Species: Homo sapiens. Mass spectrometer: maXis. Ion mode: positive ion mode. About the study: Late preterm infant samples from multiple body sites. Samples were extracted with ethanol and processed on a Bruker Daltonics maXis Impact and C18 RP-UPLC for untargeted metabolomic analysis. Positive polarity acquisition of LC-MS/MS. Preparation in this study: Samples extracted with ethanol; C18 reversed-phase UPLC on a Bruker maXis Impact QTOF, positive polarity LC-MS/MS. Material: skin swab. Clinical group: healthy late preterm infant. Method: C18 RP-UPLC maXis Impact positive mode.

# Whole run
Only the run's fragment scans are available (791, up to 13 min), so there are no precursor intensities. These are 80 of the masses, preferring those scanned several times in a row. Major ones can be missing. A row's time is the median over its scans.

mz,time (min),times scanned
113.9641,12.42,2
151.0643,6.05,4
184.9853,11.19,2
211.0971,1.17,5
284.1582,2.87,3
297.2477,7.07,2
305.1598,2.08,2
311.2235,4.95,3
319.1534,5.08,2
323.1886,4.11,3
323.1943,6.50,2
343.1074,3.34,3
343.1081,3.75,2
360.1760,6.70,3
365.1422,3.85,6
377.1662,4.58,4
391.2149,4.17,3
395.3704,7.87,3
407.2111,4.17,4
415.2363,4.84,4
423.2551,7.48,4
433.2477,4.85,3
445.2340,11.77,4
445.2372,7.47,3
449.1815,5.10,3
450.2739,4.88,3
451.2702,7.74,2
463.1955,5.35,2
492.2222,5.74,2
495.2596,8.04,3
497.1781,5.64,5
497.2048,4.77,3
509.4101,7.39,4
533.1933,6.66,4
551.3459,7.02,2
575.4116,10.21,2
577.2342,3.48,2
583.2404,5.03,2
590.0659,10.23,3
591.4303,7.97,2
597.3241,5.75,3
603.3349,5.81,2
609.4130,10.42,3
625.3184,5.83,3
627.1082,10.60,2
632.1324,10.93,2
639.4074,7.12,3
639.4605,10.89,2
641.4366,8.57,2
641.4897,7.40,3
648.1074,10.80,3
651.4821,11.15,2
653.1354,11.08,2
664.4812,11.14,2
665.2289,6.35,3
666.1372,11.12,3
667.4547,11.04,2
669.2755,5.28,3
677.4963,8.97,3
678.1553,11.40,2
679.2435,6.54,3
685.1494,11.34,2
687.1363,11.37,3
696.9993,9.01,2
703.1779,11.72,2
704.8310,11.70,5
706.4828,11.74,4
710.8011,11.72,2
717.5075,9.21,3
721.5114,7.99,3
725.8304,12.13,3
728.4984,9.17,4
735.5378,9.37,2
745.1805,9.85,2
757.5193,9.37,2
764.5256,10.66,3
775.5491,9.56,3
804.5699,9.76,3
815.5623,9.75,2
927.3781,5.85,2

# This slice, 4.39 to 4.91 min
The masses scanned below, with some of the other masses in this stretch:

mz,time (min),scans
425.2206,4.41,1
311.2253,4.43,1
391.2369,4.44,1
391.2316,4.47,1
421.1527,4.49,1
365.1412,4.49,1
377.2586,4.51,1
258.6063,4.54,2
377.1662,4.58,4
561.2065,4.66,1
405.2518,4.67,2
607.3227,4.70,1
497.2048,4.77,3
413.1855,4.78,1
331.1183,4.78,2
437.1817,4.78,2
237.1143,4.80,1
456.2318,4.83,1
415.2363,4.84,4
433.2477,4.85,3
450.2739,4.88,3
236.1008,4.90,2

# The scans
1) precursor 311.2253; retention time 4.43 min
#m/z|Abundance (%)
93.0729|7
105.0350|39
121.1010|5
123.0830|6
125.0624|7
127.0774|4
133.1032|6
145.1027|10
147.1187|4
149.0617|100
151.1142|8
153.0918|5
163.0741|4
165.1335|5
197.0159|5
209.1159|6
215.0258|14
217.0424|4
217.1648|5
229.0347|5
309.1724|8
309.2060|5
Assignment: Composition C18H31O4+; not identified further. This scan alone may not settle the call. Confidence 0.90.
Assigned peaks: m/z 105.0350 C7H5O+; m/z 121.1010 C9H13+; m/z 127.0774 C7H11O2+; m/z 133.1032 C10H13+; m/z 145.1027 C11H13+; m/z 147.1187 C11H15+; m/z 149.0617 C9H9O2+; m/z 153.0918 C9H13O2+; m/z 163.0741 C10H11O2+; m/z 209.1159 C12H17O3+

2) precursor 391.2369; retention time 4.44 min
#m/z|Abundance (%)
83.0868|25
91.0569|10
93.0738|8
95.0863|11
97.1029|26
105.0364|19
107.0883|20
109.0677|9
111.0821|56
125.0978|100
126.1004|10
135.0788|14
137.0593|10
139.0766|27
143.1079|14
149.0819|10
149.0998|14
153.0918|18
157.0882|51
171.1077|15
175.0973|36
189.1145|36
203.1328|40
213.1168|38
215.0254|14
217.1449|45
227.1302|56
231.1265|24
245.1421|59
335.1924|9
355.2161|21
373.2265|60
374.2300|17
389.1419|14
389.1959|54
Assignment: Ion formula probably C19H35O8+.
Assigned peaks: m/z 83.0868 C6H11+; m/z 95.0863 C7H11+; m/z 97.1029 C7H13+; m/z 111.0821 C7H11O+; m/z 125.0978 C8H13O+; m/z 135.0788 C9H11O+; m/z 137.0593 C8H9O2+; m/z 139.0766 C8H11O2+; m/z 143.1079 C8H15O2+; m/z 149.0819 C6H13O4+; m/z 153.0918 C9H13O2+; m/z 175.0973 C8H15O4+; m/z 189.1145 C9H17O4+; m/z 217.1449 C11H21O4+; m/z 227.1302 C12H19O4+; m/z 355.2161 C19H31O6+ (loss of 2 H2O); m/z 373.2265 C19H33O7+ (loss of H2O)

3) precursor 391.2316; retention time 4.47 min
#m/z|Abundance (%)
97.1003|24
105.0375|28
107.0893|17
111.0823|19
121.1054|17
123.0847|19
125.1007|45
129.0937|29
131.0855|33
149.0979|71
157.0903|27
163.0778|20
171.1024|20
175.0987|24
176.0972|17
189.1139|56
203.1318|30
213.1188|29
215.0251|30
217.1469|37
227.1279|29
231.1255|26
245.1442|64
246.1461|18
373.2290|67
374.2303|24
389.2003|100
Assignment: Ion formula probably C19H35O8+. This scan alone may not settle the call.

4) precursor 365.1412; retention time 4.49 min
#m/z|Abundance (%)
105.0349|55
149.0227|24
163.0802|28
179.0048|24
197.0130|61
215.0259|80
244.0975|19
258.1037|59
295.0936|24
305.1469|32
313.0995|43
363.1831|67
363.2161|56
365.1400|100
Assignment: Ion formula probably C18H19FN4NaO2+. This ion alone may not settle the call. Confidence 0.62.
Assigned peaks: m/z 149.0227 C4H3FN4Na+; m/z 365.1400 precursor

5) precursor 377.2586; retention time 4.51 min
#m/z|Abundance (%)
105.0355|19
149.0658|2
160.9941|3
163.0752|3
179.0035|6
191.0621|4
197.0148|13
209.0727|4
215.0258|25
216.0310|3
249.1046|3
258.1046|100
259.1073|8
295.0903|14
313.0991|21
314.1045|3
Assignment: Ion formula probably C19H37O7+. This scan alone may not settle the call. Some main peaks are unassigned, so the spectrum may be mixed.

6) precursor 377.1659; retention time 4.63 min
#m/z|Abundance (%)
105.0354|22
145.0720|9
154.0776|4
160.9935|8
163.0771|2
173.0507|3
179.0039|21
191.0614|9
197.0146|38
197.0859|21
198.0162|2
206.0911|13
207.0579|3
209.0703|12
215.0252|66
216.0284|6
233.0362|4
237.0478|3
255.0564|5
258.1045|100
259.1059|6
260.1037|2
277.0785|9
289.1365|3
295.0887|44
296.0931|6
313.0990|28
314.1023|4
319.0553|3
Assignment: Ranked ion formulas (unconfirmed): C18H25N4O3S+, score 0.09.

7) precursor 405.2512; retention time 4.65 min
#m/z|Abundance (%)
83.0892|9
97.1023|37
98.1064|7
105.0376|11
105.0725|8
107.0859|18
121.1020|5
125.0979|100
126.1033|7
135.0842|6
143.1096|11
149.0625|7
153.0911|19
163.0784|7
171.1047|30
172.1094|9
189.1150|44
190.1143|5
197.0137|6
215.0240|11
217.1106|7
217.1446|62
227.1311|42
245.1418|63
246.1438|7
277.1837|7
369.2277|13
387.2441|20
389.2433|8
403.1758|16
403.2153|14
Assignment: Composition C20H37O8+; not identified further. This scan alone may not settle the call.

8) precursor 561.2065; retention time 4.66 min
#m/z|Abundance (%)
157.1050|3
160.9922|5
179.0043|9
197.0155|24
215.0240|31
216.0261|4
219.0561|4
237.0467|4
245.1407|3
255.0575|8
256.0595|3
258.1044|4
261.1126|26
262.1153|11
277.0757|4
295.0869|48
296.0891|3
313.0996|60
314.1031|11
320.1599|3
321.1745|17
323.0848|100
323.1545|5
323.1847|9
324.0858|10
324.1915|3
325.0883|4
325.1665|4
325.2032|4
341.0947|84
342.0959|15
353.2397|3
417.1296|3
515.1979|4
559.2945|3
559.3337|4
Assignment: Ranked ion formulas (unconfirmed): C27H33N2O11+, score 0.23.

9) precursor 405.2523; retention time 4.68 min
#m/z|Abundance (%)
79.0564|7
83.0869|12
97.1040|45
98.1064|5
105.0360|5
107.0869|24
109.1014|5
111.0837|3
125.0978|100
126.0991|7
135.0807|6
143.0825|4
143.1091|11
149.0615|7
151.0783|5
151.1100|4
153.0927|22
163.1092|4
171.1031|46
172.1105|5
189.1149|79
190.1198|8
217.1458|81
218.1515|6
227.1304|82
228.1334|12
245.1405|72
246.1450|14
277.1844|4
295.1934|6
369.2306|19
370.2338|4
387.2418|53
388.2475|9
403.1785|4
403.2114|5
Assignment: Ion formula probably C20H37O8+.
Assigned peaks: m/z 83.0869 C6H11+; m/z 107.0869 C8H11+; m/z 109.1014 C8H13+; m/z 125.0978 C8H13O+; m/z 135.0807 C9H11O+; m/z 149.0615 C9H9O2+; m/z 153.0927 C9H13O2+; m/z 171.1031 C9H15O3+; m/z 217.1458 C11H21O4+; m/z 227.1304 C12H19O4+; m/z 245.1405 C12H21O5+; m/z 295.1934 C17H27O4+; m/z 369.2306 C20H33O6+ (loss of 2 H2O); m/z 387.2418 C20H35O7+ (loss of H2O)

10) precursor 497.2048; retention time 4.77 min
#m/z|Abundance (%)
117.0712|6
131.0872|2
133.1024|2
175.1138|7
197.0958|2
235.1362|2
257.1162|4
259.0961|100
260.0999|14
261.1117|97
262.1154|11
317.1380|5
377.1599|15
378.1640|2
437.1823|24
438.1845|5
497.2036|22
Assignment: C22H34NaO11+; most likely C22H34O11 as [M+Na]+. No structure assigned. This scan alone may not settle the call. Confidence 0.79.
Assigned peaks: m/z 117.0712 C9H9+; m/z 175.1138 C12H15O+; m/z 317.1380 C16H22NaO5+; m/z 497.2036 precursor

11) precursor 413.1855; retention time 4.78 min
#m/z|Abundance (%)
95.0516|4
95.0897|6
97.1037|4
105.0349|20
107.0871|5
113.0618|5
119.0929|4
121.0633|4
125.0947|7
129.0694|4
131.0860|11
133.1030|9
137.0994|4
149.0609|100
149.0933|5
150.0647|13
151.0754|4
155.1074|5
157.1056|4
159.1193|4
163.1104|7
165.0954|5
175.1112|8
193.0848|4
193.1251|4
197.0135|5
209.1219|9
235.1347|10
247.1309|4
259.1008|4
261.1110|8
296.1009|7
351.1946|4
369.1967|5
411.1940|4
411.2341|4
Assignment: Ion formula probably C20H29O9+. Confidence 0.66.
Assigned peaks: m/z 105.0349 C7H5O+; m/z 107.0871 C8H11+; m/z 125.0947 C8H13O+; m/z 131.0860 C10H11+; m/z 133.1030 C10H13+; m/z 149.0609 C9H9O2+; m/z 151.0754 C9H11O2+; m/z 155.1074 C9H15O2+; m/z 163.1104 C11H15O+; m/z 175.1112 C12H15O+; m/z 193.0848 C11H13O3+; m/z 235.1347 C14H19O3+; m/z 247.1309 C15H19O3+; m/z 259.1008 C8H19O9+; m/z 261.1110 C15H17O4+

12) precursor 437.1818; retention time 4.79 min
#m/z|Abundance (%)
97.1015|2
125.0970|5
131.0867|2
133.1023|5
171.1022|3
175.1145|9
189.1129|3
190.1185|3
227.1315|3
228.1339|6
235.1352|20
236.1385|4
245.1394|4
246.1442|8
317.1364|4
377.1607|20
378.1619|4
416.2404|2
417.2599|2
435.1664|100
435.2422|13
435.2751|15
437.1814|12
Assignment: C20H30NaO9+; most likely C20H30O9 as [M+Na]+. No structure assigned.

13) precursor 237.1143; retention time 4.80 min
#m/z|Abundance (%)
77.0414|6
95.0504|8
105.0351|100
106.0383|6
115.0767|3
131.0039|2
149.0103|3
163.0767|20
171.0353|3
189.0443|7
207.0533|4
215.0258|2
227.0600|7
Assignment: C13H17O4+; most likely C13H16O4 as [M+H]+. No structure assigned. This scan alone may not settle the call. Confidence 0.83.
Assigned peaks: m/z 95.0504 C6H7O+; m/z 105.0351 C7H5O+; m/z 163.0767 C10H11O2+ (loss of C3H6O2)

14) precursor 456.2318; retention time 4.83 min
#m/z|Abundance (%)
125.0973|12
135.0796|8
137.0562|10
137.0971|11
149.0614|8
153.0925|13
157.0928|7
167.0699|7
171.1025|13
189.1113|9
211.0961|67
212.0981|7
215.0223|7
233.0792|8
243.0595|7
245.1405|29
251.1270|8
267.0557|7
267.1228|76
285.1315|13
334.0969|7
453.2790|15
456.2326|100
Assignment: Ion formula probably C21H36NaO9+. What was isolated is the M+1 isotope of that ion. Confidence 0.52.

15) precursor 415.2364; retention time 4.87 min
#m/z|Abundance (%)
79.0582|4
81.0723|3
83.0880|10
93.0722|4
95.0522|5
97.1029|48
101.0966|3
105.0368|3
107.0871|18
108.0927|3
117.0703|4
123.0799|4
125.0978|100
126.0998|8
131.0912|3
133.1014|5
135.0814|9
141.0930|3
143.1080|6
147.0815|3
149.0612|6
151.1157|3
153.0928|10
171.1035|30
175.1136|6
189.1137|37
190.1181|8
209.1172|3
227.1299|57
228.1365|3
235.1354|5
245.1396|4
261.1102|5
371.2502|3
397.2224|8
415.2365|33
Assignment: Ion formula probably C21H35O8+. Confidence 0.67.
Assigned peaks: m/z 97.1029 C7H13+; m/z 107.0871 C8H11+; m/z 125.0978 C8H13O+; m/z 133.1014 C10H13+; m/z 135.0814 C9H11O+; m/z 143.1080 C8H15O2+; m/z 149.0612 C9H9O2+; m/z 153.0928 C9H13O2+; m/z 171.1035 C9H15O3+; m/z 175.1136 C12H15O+; m/z 189.1137 C9H17O4+; m/z 227.1299 C12H19O4+; m/z 235.1354 C14H19O3+; m/z 245.1396 C12H21O5+; m/z 397.2224 C21H33O7+ (loss of H2O); m/z 415.2365 precursor

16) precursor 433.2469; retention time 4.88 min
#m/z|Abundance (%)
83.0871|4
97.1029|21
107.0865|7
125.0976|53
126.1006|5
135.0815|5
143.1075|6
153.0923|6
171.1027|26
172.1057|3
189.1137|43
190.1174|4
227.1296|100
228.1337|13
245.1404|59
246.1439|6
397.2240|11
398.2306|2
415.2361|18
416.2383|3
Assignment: Probably not a sample metabolite as such: magnesium adduct ion, MgC18H39N3O5S+. Confidence 0.54.

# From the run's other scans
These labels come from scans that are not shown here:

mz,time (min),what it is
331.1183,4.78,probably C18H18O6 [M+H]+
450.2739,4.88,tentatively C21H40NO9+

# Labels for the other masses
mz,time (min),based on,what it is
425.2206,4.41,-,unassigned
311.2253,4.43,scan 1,probably C18H31O4+
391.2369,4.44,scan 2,tentatively C19H35O8+
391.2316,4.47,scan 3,tentatively C19H35O8+
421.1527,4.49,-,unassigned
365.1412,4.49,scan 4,tentatively C18H19FN4NaO2+
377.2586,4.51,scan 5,tentatively C19H37O7+ (the spectrum may be mixed)
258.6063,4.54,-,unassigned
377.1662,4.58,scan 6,unassigned
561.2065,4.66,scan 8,unassigned
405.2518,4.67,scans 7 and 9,probably C20H37O8+
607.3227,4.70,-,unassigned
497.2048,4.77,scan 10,probably C22H34O11 [M+Na]+
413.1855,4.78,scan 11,tentatively C20H29O9+
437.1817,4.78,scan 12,probably C20H30O9 [M+Na]+
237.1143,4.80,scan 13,probably C13H16O4 [M+H]+
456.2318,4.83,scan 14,perhaps an isotope peak of C21H36NaO9+
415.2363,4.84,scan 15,tentatively C21H35O8+
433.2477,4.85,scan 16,probably a magnesium adduct ion
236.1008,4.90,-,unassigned